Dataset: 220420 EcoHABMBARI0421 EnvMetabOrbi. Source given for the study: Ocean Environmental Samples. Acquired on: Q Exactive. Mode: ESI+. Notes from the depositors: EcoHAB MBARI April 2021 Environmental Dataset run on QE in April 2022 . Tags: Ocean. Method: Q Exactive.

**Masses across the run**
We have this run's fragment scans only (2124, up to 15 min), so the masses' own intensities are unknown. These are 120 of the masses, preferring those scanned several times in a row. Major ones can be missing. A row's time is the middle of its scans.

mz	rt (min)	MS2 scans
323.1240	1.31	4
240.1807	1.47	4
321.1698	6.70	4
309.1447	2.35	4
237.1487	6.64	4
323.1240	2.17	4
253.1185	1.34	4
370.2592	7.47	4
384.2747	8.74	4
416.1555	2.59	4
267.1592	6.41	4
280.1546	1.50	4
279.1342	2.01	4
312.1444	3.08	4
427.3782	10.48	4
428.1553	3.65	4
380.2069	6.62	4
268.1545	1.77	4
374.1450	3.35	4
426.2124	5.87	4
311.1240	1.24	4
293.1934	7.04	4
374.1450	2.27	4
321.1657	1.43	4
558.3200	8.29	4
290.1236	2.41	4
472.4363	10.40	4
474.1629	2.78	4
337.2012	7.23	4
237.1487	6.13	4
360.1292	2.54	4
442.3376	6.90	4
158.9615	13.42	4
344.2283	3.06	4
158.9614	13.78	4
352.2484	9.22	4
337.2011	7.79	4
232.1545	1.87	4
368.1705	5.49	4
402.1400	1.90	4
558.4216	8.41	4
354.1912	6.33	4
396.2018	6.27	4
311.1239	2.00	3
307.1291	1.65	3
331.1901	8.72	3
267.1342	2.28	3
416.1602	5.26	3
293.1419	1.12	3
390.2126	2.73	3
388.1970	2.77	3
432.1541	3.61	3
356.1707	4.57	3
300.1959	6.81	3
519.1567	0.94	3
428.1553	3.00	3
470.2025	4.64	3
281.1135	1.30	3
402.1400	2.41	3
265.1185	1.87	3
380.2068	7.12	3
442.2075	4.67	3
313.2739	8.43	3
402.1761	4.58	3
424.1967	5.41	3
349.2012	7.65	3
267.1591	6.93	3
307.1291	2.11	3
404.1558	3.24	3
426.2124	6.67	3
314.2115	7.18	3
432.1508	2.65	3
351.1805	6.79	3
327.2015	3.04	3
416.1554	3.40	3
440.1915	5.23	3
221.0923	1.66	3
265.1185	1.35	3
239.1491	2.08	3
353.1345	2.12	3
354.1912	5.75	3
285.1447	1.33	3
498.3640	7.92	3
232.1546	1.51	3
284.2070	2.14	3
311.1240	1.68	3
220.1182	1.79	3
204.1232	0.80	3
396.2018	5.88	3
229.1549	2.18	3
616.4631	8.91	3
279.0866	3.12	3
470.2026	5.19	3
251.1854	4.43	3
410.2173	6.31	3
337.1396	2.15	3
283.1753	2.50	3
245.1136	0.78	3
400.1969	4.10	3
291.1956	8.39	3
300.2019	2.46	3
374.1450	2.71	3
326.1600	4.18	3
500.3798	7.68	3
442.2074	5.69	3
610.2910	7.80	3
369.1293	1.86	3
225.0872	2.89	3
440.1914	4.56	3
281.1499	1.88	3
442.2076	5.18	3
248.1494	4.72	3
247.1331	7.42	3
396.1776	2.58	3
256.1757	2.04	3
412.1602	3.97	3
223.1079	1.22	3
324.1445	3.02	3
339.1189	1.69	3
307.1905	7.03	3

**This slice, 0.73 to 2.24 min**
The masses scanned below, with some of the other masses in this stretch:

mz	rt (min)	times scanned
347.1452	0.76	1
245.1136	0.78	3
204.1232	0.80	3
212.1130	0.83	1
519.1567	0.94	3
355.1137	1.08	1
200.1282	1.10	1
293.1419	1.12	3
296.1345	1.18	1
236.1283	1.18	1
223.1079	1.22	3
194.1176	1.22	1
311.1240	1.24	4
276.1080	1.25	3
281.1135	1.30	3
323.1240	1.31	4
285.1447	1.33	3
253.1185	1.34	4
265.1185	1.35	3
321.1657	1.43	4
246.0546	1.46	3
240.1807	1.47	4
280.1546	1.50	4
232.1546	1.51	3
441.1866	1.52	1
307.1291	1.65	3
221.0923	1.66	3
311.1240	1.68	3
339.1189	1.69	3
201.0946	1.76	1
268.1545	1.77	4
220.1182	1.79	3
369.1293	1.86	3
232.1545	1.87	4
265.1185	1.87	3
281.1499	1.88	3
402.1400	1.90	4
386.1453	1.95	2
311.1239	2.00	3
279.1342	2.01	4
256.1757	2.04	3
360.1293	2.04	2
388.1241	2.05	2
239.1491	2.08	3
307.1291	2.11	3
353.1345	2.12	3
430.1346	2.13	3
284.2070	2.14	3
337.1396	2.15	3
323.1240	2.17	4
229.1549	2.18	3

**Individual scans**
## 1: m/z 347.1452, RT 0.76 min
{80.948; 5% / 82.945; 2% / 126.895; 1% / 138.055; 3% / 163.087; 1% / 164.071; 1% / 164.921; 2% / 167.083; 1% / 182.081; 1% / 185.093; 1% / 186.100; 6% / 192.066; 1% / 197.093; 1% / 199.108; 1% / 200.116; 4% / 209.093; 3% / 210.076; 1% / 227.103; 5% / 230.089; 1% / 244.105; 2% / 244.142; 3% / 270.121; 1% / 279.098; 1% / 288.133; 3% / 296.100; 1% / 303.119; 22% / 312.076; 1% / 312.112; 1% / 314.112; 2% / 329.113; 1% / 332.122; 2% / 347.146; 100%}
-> Tentative: Porphyra-334 (C14H22N2O8, [M+H]+), COC1=C(NC(C(=O)O)C(C)O)CC(O)(CO)CC1=NCC(=O)O, or a close isomer.
Annotated peaks:
347.146 precursor
303.119 C12H19N2O7+ loss of C2H4O
288.133 C12H20N2O6+•
227.103 C10H15N2O4+ loss of C4H8O4
210.076 C10H12NO4+ loss of C4H11NO4
209.093 C10H13N2O3+ loss of C4H10O5
199.108 C9H15N2O3+ loss of C5H8O5
197.093 C9H13N2O3+ loss of C5H10O5
185.093 C8H13N2O3+ loss of C6H10O5
182.081 C9H12NO3+ loss of C5H11NO5
163.087 C9H11N2O+ loss of C5H12O7

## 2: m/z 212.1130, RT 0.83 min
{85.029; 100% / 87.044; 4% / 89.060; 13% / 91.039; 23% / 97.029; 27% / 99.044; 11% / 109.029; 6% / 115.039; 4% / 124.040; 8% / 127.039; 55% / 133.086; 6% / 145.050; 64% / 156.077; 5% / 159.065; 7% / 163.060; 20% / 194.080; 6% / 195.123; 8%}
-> Ion C7H18NO6+, likely [M+NH4]+ of C7H14O6; structure open. Estimated probability 0.97.
Chance of each structure for C7H14O6 [M+NH4]+:
Methyl beta-galactoside, COC1OC(CO)C(O)C(O)C1O, p=50%
1-(5-hydroxy-4-methoxy-1,3-dioxan-2-yl)ethane-1,2-diol, COC1OC(C(O)CO)OCC1O, p=11%
not listed, p=39%
Annotated peaks:
163.060 C6H11O5+
159.065 C7H11O4+ loss of 2 H2O + NH3
145.050 C6H9O4+
133.086 C6H13O3+ loss of CH5NO3
127.039 C6H7O3+
115.039 C5H7O3+
109.029 C6H5O2+
99.044 C5H7O2+
97.029 C5H5O2+
91.039 C3H7O3+ loss of C4H11NO3
89.060 C4H9O2+ loss of C3H9NO4
87.044 C4H7O2+
85.029 C4H5O2+

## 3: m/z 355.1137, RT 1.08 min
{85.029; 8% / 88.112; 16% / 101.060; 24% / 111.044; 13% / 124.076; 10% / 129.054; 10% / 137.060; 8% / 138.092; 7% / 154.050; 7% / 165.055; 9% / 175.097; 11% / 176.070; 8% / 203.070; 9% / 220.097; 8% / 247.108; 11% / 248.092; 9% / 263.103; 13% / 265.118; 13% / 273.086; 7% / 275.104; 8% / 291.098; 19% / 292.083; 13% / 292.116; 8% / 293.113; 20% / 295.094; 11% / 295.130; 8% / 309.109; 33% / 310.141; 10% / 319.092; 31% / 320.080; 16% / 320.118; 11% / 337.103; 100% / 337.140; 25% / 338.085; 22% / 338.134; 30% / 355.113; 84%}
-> Ion C15H19N2O8+, likely [M+H]+ of C15H18N2O8; structure open. Estimated probability 0.84.
Annotated peaks:
355.113 precursor
337.103 C15H17N2O7+ loss of H2O
319.092 C15H15N2O6+ loss of 2 H2O
309.109 C14H17N2O6+ loss of CH2O2
295.094 C13H15N2O6+ loss of C2H4O2
293.113 C14H17N2O5+ loss of CH2O3
291.098 C14H15N2O5+ loss of CH2O2 + H2O
265.118 C13H17N2O4+ loss of C2H2O4
263.103 C13H15N2O4+ loss of C2H4O4
248.092 C13H14NO4+ loss of C2H5NO4
247.108 C13H15N2O3+ loss of C2H4O5
220.097 C12H14NO3+ loss of C3H5NO5
203.070 C12H11O3+ loss of C3H8N2O5
176.070 C10H10NO2+ loss of C5H9NO6
175.097 C8H15O4+ loss of C7H4N2O4
165.055 C9H9O3+ loss of C6H10N2O5
154.050 C7H8NO3+
138.092 C8H12NO+
137.060 C8H9O2+
129.054 C6H9O3+
124.076 C7H10NO+
111.044 C6H7O2+
101.060 C5H9O2+
88.112 C5H14N+
85.029 C4H5O2+

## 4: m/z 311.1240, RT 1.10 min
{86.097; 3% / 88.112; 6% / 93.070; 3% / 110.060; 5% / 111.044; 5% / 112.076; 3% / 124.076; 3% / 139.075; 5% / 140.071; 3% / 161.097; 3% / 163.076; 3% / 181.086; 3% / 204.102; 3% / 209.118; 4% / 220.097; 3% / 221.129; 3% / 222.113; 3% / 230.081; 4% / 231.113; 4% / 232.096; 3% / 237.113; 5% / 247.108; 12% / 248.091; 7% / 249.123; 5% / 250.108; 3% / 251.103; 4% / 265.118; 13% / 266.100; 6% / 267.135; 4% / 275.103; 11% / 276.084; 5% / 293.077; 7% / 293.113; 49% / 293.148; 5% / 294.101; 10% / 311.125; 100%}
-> Ion C14H19N2O6+, likely [M+H]+ of C14H18N2O6; structure open. Estimated probability 0.86.
Annotated peaks:
311.125 precursor
293.113 C14H17N2O5+ loss of H2O
275.103 C14H15N2O4+ loss of 2 H2O
267.135 C13H19N2O4+ loss of CO2
265.118 C13H17N2O4+ loss of CH2O2
251.103 C12H15N2O4+ loss of C2H4O2
250.108 C13H16NO4+ loss of CH3NO2
249.123 C13H17N2O3+ loss of CH2O3
247.108 C13H15N2O3+ loss of CH2O2 + H2O
237.113 C13H17O4+ loss of CH2N2O2
231.113 C13H15N2O2+ loss of CH4O4
230.081 C13H12NO3+
222.113 C12H16NO3+ loss of C2H3NO3
221.129 C12H17N2O2+ loss of C2H2O4
220.097 C12H14NO3+ loss of C2H5NO3
209.118 C12H17O3+ loss of C2H2N2O3
204.102 C12H14NO2+ loss of C2H5NO4
181.086 C10H13O3+ loss of C4H6N2O3
163.076 C10H11O2+ loss of C4H8N2O4
161.097 C11H13O+ loss of C3H6N2O5
140.071 C7H10NO2+ loss of C7H9NO4
139.075 C8H11O2+ loss of C6H8N2O4
124.076 C7H10NO+ loss of C7H9NO5
112.076 C6H10NO+ loss of C8H9NO5
111.044 C6H7O2+
110.060 C6H8NO+
93.070 C7H9+
88.112 C5H14N+
86.097 C5H12N+

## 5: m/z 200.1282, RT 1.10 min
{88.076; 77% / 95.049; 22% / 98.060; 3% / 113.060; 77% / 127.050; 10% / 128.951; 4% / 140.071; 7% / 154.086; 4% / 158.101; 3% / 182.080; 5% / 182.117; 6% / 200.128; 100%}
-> Composition C10H18NO3+; not identified further. Estimated probability 1.00.
Annotated peaks:
200.128 precursor
182.117 C10H16NO2+ loss of H2O
154.086 C8H12NO2+ loss of C2H6O
140.071 C7H10NO2+ loss of C3H8O
113.060 C6H9O2+ loss of C4H9NO
98.060 C5H8NO+ loss of C5H10O2
95.049 C6H7O+ loss of C4H11NO2
88.076 C4H10NO+ loss of C6H8O2

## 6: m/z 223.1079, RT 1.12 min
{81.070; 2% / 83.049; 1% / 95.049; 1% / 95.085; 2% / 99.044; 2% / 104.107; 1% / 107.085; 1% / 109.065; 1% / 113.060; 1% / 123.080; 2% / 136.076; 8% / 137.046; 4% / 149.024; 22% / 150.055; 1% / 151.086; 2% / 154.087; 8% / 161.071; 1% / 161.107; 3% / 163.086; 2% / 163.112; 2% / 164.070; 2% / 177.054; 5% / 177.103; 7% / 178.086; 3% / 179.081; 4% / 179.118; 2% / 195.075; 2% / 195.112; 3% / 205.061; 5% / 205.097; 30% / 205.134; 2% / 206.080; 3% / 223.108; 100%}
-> Composition C11H15N2O3+; not identified further. Estimated probability 1.00.
Annotated peaks:
223.108 precursor
205.097 C11H13N2O2+ loss of H2O
179.118 C10H15N2O+ loss of CO2
179.081 C9H11N2O2+ loss of C2H4O
178.086 C10H12NO2+ loss of CH3NO
177.103 C10H13N2O+ loss of CH2O2
177.054 C10H9O3+ loss of CH6N2
164.070 C9H10NO2+ loss of C2H5NO
163.086 C9H11N2O+ loss of C2H4O2
161.107 C10H13N2+ loss of CH2O3
161.071 C9H9N2O+ loss of C2H6O2
154.087 C8H12NO2+ loss of C3H3NO
151.086 C8H11N2O+ loss of C3H4O2
150.055 C8H8NO2+ loss of C3H7NO
149.024 C8H5O3+ loss of C3H10N2
136.076 C8H10NO+ loss of C3H5NO2
123.080 C8H11O+ loss of C3H4N2O2
113.060 C6H9O2+ loss of C5H6N2O
109.065 C7H9O+ loss of C4H6N2O2
107.085 C8H11+ loss of C3H4N2O3
99.044 C5H7O2+ loss of C6H8N2O
95.085 C7H11+ loss of C4H4N2O3
95.049 C6H7O+ loss of C5H8N2O2
83.049 C5H7O+ loss of C6H8N2O2
81.070 C6H9+ loss of C5H6N2O3

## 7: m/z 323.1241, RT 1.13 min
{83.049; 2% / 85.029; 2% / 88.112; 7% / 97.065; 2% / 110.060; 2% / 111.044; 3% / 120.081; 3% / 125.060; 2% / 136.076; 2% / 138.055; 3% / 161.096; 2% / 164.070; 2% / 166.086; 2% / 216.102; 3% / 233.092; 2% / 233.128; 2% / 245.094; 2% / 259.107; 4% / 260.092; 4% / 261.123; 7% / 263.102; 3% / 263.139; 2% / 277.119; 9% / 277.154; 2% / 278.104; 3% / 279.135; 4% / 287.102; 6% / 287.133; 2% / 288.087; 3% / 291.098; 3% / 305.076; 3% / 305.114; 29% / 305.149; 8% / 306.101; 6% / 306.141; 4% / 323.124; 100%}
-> Composition C15H19N2O6+; not identified further. Estimated probability 1.00.
Annotated peaks:
323.124 precursor
305.114 C15H17N2O5+ loss of H2O
291.098 C14H15N2O5+ loss of CH4O
288.087 C15H14NO5+ loss of H2O + NH3
287.102 C15H15N2O4+ loss of 2 H2O
279.135 C14H19N2O4+ loss of CO2
277.119 C14H17N2O4+ loss of CH2O2
263.102 C13H15N2O4+ loss of C2H4O2
261.123 C14H17N2O3+ loss of CH2O3
260.092 C14H14NO4+ loss of CH5NO2
259.107 C14H15N2O3+ loss of CH2O2 + H2O
233.128 C13H17N2O2+ loss of C2H2O4
233.092 C12H13N2O3+ loss of C3H6O3
216.102 C13H14NO2+ loss of C2H5NO4
166.086 C9H12NO2+ loss of C6H7NO4
164.070 C9H10NO2+ loss of C6H9NO4
161.096 C11H13O+ loss of C4H6N2O5
138.055 C7H8NO2+ loss of C8H11NO4
136.076 C8H10NO+ loss of C7H9NO5
125.060 C7H9O2+ loss of C8H10N2O4
120.081 C8H10N+
111.044 C6H7O2+
110.060 C6H8NO+
97.065 C6H9O+
88.112 C5H14N+
85.029 C4H5O2+
83.049 C5H7O+

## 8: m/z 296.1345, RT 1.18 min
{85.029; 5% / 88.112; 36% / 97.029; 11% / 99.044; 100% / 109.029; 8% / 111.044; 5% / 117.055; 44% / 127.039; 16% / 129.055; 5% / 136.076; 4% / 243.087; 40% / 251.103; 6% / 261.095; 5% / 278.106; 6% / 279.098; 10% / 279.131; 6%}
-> Composition C11H22NO8+; not identified further. Estimated probability 0.99.
Annotated peaks:
243.087 C11H15O6+ loss of 2 H2O + NH3
129.055 C6H9O3+ loss of C5H13NO5
127.039 C6H7O3+
117.055 C5H9O3+ loss of C6H13NO5
111.044 C6H7O2+
109.029 C6H5O2+
99.044 C5H7O2+ loss of C6H15NO6
97.029 C5H5O2+
85.029 C4H5O2+

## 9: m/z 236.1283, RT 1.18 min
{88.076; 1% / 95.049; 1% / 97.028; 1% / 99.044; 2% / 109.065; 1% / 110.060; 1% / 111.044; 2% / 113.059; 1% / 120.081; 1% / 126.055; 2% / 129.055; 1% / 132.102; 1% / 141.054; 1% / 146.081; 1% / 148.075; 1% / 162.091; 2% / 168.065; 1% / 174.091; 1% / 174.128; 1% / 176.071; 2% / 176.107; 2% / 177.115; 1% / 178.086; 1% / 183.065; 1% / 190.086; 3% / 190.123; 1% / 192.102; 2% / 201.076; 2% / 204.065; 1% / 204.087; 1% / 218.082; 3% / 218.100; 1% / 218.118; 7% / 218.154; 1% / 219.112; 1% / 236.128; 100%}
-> Composition C13H18NO3+; not identified further. Estimated probability 0.99.
Annotated peaks:
236.128 precursor
218.118 C13H16NO2+ loss of H2O
192.102 C11H14NO2+ loss of C2H4O
190.123 C12H16NO+ loss of CH2O2
190.086 C11H12NO2+ loss of C2H6O
178.086 C10H12NO2+ loss of C3H6O
177.115 C11H15NO+•
176.107 C11H14NO+ loss of C2H4O2
176.071 C10H10NO2+ loss of C3H8O
174.128 C12H16N+ loss of CH2O3
174.091 C11H12NO+ loss of C2H6O2
168.065 C8H10NO3+ loss of C5H8
162.091 C10H12NO+ loss of C3H6O2
148.075 C9H10NO+ loss of C4H8O2
146.081 C6H12NO3+ loss of C7H6
141.054 C7H9O3+ loss of C6H9N
132.102 C6H14NO2+ loss of C7H4O
129.055 C6H9O3+ loss of C7H9N
126.055 C6H8NO2+ loss of C7H10O
120.081 C8H10N+ loss of C5H8O3
113.059 C6H9O2+ loss of C7H9NO
111.044 C6H7O2+ loss of C7H11NO
110.060 C6H8NO+ loss of C7H10O2
109.065 C7H9O+ loss of C6H9NO2
99.044 C5H7O2+ loss of C8H11NO
97.028 C5H5O2+ loss of C8H13NO
95.049 C6H7O+ loss of C7H11NO2
88.076 C4H10NO+ loss of C9H8O2

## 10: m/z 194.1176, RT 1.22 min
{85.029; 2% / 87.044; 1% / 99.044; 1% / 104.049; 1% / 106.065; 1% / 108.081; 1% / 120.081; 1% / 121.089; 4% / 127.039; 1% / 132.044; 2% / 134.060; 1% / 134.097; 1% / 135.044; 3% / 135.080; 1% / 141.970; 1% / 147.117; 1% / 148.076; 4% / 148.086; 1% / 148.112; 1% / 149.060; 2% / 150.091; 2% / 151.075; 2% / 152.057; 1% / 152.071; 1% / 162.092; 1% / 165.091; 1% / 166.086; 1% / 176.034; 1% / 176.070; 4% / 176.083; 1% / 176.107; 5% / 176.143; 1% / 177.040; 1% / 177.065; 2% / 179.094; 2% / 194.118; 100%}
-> Composition C11H16NO2+; not identified further. Estimated probability 1.00.
Annotated peaks:
194.118 precursor
179.094 C10H13NO2+•
176.107 C11H14NO+ loss of H2O
176.083 C11H12O2+•
166.086 C9H12NO2+ loss of C2H4
165.091 C10H13O2+ loss of CH3N
162.092 C10H12NO+ loss of CH4O
152.071 C8H10NO2+ loss of C3H6
151.075 C9H11O2+ loss of C2H5N
150.091 C9H12NO+ loss of C2H4O
149.060 C9H9O2+ loss of C2H7N
148.112 C10H14N+ loss of CH2O2
148.076 C9H10NO+ loss of C2H6O
135.080 C9H11O+ loss of C2H5NO
135.044 C8H7O2+ loss of C3H9N
134.097 C9H12N+ loss of C2H4O2
134.060 C8H8NO+ loss of C3H8O
132.044 C8H6NO+
121.089 C8H11N+•
120.081 C8H10N+ loss of C3H6O2
108.081 C7H10N+ loss of C4H6O2
106.065 C7H8N+ loss of C4H8O2
104.049 C7H6N+ loss of C4H10O2
99.044 C5H7O2+ loss of C6H9N
87.044 C4H7O2+ loss of C7H9N
85.029 C4H5O2+ loss of C7H11N

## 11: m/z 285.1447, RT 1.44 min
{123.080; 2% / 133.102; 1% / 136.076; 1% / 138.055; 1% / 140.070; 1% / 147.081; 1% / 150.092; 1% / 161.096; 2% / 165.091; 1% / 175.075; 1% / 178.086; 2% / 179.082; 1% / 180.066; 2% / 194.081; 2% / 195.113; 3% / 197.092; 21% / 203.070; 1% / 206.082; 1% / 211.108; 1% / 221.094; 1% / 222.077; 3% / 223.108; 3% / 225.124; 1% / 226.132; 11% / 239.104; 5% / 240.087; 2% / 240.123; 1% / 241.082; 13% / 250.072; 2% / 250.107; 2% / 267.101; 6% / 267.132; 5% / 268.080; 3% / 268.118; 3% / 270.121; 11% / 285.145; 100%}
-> Composition C13H21N2O5+; not identified further. Estimated probability 1.00.
Annotated peaks:
285.145 precursor
270.121 C12H18N2O5+•
268.118 C13H18NO5+ loss of NH3
250.107 C13H16NO4+ loss of H2O + NH3
241.082 C10H13N2O5+ loss of C3H8
240.123 C12H18NO4+ loss of CH3NO
240.087 C11H14NO5+ loss of C2H7N
239.104 C11H15N2O4+ loss of C2H6O
226.132 C11H18N2O3+•
225.124 C11H17N2O3+ loss of C2H4O2
223.108 C11H15N2O3+ loss of C2H6O2
222.077 C11H12NO4+
211.108 C10H15N2O3+ loss of C3H6O2
206.082 C11H12NO3+
203.070 C12H11O3+
197.092 C9H13N2O3+ loss of C4H8O2
195.113 C10H15N2O2+ loss of C3H6O3
194.081 C10H12NO3+ loss of C3H9NO2
180.066 C9H10NO3+ loss of C4H11NO2
179.082 C9H11N2O2+ loss of C4H10O3
178.086 C10H12NO2+ loss of C3H9NO3
175.075 C11H11O2+
165.091 C10H13O2+ loss of C3H8N2O3
161.096 C11H13O+ loss of C2H8N2O4
150.092 C9H12NO+ loss of C4H9NO4
147.081 C10H11O+ loss of C3H10N2O4
140.070 C7H10NO2+ loss of C6H11NO3
138.055 C7H8NO2+ loss of C6H13NO3
136.076 C8H10NO+ loss of C5H11NO4
133.102 C10H13+ loss of C3H8N2O5
123.080 C8H11O+ loss of C5H10N2O4

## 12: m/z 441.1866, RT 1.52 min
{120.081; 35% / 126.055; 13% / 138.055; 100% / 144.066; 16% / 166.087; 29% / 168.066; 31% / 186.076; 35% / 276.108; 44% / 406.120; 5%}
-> Ion C20H29N2O9+, likely [M+H]+ of C20H28N2O9; structure open. Estimated probability 1.00.
Annotated peaks:
276.108 C11H18NO7+ loss of C9H11NO2
186.076 C8H12NO4+
168.066 C8H10NO3+
166.087 C9H12NO2+
144.066 C6H10NO3+
138.055 C7H8NO2+
126.055 C6H8NO2+
120.081 C8H10N+

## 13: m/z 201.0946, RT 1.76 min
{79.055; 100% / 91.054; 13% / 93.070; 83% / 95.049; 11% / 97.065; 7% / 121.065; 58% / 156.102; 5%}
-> Composition C10H17O2S+; not identified further. Estimated probability 0.99.
Annotated peaks:
121.065 C8H9O+
97.065 C6H9O+ loss of C4H8OS
95.049 C6H7O+ loss of C4H10OS
93.070 C7H9+ loss of C3H8O2S
91.054 C7H7+
79.055 C6H7+ loss of C4H10O2S

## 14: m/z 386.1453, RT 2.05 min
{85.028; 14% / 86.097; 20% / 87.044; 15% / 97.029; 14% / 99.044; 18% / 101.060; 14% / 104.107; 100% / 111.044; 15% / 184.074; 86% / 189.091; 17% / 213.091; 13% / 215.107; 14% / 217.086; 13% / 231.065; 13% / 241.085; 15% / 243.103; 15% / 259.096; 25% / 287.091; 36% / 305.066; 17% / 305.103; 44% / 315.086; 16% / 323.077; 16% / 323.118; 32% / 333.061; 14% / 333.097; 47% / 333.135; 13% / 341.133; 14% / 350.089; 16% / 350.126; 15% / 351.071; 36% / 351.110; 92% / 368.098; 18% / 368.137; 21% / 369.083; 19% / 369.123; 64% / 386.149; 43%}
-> Small ions: 111.044 C6H7O2+, 104.107 C5H14NO+, 101.060 C5H9O2+, 99.044 C5H7O2+, 97.029 C5H5O2+, 87.044 C4H7O2+, 86.097 C5H12N+, 85.028 C4H5O2+.

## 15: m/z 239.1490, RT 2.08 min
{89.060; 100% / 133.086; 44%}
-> Likely pentaethylene glycol, OCCOCCOCCOCCOCCO (C10H22O6, [M+H]+). Estimated probability 0.90. Likely class: Organooxygen compounds.
Chance of each structure for C10H22O6 [M+H]+:
pentaethylene glycol, OCCOCCOCCOCCOCCO, p=90%
not listed, p=10%
Annotated peaks:
133.086 C6H13O3+ (piece *CCOCCOCCO)
89.060 C4H9O2+ (piece *CCOCCO)

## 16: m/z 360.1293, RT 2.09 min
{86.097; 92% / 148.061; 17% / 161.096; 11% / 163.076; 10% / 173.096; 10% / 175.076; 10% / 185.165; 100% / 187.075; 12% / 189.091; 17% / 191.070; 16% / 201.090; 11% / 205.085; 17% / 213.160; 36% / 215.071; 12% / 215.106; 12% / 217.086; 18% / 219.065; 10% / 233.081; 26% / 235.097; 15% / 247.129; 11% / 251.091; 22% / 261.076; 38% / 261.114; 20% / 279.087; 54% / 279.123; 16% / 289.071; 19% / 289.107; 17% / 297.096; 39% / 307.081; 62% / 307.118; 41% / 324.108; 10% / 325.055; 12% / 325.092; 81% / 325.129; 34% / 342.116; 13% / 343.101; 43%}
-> Composition C15H22NO9+; not identified further. Estimated probability 0.98.
Annotated peaks:
325.092 C15H17O8+ loss of H2O + NH3
324.108 C15H18NO7+ loss of 2 H2O
307.081 C15H15O7+ loss of 2 H2O + NH3
297.096 C14H17O7+ loss of CH5NO2
289.071 C15H13O6+
279.087 C14H15O6+
261.076 C14H13O5+
251.091 C13H15O5+ loss of C2H7NO4
235.097 C13H15O4+ loss of C2H7NO5
233.081 C13H13O4+
219.065 C12H11O4+
217.086 C13H13O3+
215.106 C14H15O2+
215.071 C13H11O3+
205.085 C12H13O3+ loss of C3H9NO6
191.070 C11H11O3+ loss of C4H11NO6
189.091 C12H13O2+ loss of C3H9NO7
187.075 C12H11O2+
175.076 C11H11O2+ loss of C4H11NO7
173.096 C12H13O+ loss of C3H9NO8
163.076 C10H11O2+ loss of C5H11NO7
161.096 C11H13O+ loss of C4H9NO8

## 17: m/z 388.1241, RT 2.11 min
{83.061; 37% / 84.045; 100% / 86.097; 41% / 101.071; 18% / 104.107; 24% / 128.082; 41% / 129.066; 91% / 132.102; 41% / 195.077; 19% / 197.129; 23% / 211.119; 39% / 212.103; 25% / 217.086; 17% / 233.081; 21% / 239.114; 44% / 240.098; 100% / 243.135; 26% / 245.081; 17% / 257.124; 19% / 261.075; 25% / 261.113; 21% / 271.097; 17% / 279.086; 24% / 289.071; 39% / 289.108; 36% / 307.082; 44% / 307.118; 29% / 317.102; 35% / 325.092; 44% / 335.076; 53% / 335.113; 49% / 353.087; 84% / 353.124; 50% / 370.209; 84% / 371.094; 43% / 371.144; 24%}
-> Composition C16H22NO10+; not identified further.

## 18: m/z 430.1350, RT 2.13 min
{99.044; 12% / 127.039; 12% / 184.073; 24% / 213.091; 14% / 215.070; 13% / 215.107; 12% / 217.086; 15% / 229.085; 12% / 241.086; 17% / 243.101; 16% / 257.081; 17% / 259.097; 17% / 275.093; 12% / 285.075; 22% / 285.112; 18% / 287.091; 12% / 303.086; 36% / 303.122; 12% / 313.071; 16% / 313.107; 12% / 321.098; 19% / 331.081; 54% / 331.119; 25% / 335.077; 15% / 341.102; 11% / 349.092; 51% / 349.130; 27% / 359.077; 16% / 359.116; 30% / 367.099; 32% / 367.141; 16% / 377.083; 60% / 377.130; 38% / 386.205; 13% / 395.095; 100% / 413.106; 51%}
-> Ion C18H24NO11+, likely [M+NH4]+ of C18H20O11; structure open. Estimated probability 0.93.
Annotated peaks:
359.077 C18H15O8+
349.092 C17H17O8+
335.077 C16H15O8+
331.081 C17H15O7+
321.098 C16H17O7+ loss of C2H7NO4
313.071 C17H13O6+
303.122 C17H19O5+ loss of CH5NO6
303.086 C16H15O6+
287.091 C16H15O5+
285.112 C17H17O4+
275.093 C15H15O5+ loss of C3H9NO6
259.097 C15H15O4+ loss of C3H9NO7
257.081 C15H13O4+
243.101 C15H15O3+ loss of C3H9NO8
241.086 C15H13O3+
229.085 C14H13O3+
217.086 C13H13O3+
215.107 C14H15O2+
215.070 C13H11O3+
213.091 C14H13O2+
127.039 C6H7O3+
99.044 C5H7O2+

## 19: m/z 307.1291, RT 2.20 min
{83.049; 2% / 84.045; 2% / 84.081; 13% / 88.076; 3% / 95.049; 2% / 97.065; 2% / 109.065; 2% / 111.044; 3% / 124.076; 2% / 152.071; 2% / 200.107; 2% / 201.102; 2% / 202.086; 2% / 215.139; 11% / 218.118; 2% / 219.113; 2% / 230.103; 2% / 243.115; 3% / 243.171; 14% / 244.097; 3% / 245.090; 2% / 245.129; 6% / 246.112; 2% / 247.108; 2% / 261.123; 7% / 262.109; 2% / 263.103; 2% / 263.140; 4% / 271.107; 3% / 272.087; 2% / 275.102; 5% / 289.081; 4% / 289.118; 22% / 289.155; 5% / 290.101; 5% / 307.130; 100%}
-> Tentative composition C15H19N2O5+. Estimated probability 0.77.
Annotated peaks:
307.130 precursor
289.118 C15H17N2O4+ loss of H2O
275.102 C14H15N2O4+ loss of CH4O
271.107 C15H15N2O3+ loss of 2 H2O
263.140 C14H19N2O3+ loss of CO2
263.103 C13H15N2O4+ loss of C2H4O
261.123 C14H17N2O3+ loss of CH2O2
247.108 C13H15N2O3+ loss of C2H4O2
246.112 C14H16NO3+ loss of CH3NO2
245.129 C14H17N2O2+ loss of CH2O3
244.097 C14H14NO3+ loss of CH5NO2
230.103 C10H16NO5+ loss of C5H3N
219.113 C12H15N2O2+ loss of C3H4O3
218.118 C13H16NO2+ loss of C2H3NO3
202.086 C12H12NO2+ loss of C3H7NO3
201.102 C12H13N2O+ loss of C3H6O4
200.107 C13H14NO+ loss of C2H5NO4
152.071 C8H10NO2+ loss of C7H9NO3
124.076 C7H10NO+ loss of C8H9NO4
111.044 C6H7O2+ loss of C9H12N2O3
109.065 C7H9O+ loss of C8H10N2O4
97.065 C6H9O+
95.049 C6H7O+
88.076 C4H10NO+
84.081 C5H10N+
84.045 C4H6NO+
83.049 C5H7O+

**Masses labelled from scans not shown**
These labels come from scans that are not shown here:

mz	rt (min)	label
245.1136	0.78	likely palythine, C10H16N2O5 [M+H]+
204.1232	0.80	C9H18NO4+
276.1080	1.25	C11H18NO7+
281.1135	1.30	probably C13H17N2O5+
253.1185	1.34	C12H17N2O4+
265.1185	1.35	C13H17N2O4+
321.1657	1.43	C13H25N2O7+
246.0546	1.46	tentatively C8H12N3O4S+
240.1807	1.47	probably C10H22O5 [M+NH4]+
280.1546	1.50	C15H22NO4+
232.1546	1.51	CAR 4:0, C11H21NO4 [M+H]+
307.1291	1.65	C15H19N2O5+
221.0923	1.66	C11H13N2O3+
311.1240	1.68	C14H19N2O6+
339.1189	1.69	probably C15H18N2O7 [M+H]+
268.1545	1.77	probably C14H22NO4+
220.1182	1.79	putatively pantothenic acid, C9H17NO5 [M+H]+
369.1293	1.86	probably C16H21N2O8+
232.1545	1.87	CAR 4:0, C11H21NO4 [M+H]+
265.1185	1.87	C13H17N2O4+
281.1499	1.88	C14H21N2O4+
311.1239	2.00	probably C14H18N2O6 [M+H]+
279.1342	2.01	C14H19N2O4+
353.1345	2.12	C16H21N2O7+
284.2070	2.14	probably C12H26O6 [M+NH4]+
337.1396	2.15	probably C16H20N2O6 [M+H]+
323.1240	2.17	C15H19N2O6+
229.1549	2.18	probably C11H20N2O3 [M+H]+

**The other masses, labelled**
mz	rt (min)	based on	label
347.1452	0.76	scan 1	tentatively Porphyra-334 or an isomer, C14H22N2O8 [M+H]+
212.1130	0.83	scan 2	probably C7H14O6 [M+NH4]+
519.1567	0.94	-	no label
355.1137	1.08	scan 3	probably C15H18N2O8 [M+H]+
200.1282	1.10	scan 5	C10H18NO3+
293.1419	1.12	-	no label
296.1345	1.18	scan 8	C11H22NO8+
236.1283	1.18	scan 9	C13H18NO3+
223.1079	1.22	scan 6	C11H15N2O3+
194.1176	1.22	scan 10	C11H16NO2+
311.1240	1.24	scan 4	probably C14H18N2O6 [M+H]+
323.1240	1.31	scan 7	C15H19N2O6+
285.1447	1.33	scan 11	C13H21N2O5+
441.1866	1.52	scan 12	probably C20H28N2O9 [M+H]+
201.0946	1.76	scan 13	C10H17O2S+
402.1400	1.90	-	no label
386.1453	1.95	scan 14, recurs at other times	no label (perhaps background, or a peak's tail)
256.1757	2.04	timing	probably [M+NH4]+ of the molecule that gives 239.1491 (likely pentaethylene glycol), usually a lab contaminant
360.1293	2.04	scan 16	C15H22NO9+
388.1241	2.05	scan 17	probably C16H22NO10+
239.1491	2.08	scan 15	likely pentaethylene glycol, C10H22O6 [M+H]+, usually a lab contaminant
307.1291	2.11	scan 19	tentatively C15H19N2O5+
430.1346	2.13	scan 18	probably C18H20O11 [M+NH4]+

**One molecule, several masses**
- At 2.08 min, 2 masses probably come from one molecule, likely pentaethylene glycol (C10H22O6), usually a lab contaminant: 239.1491 [M+H]+ and 256.1757 [M+NH4]+.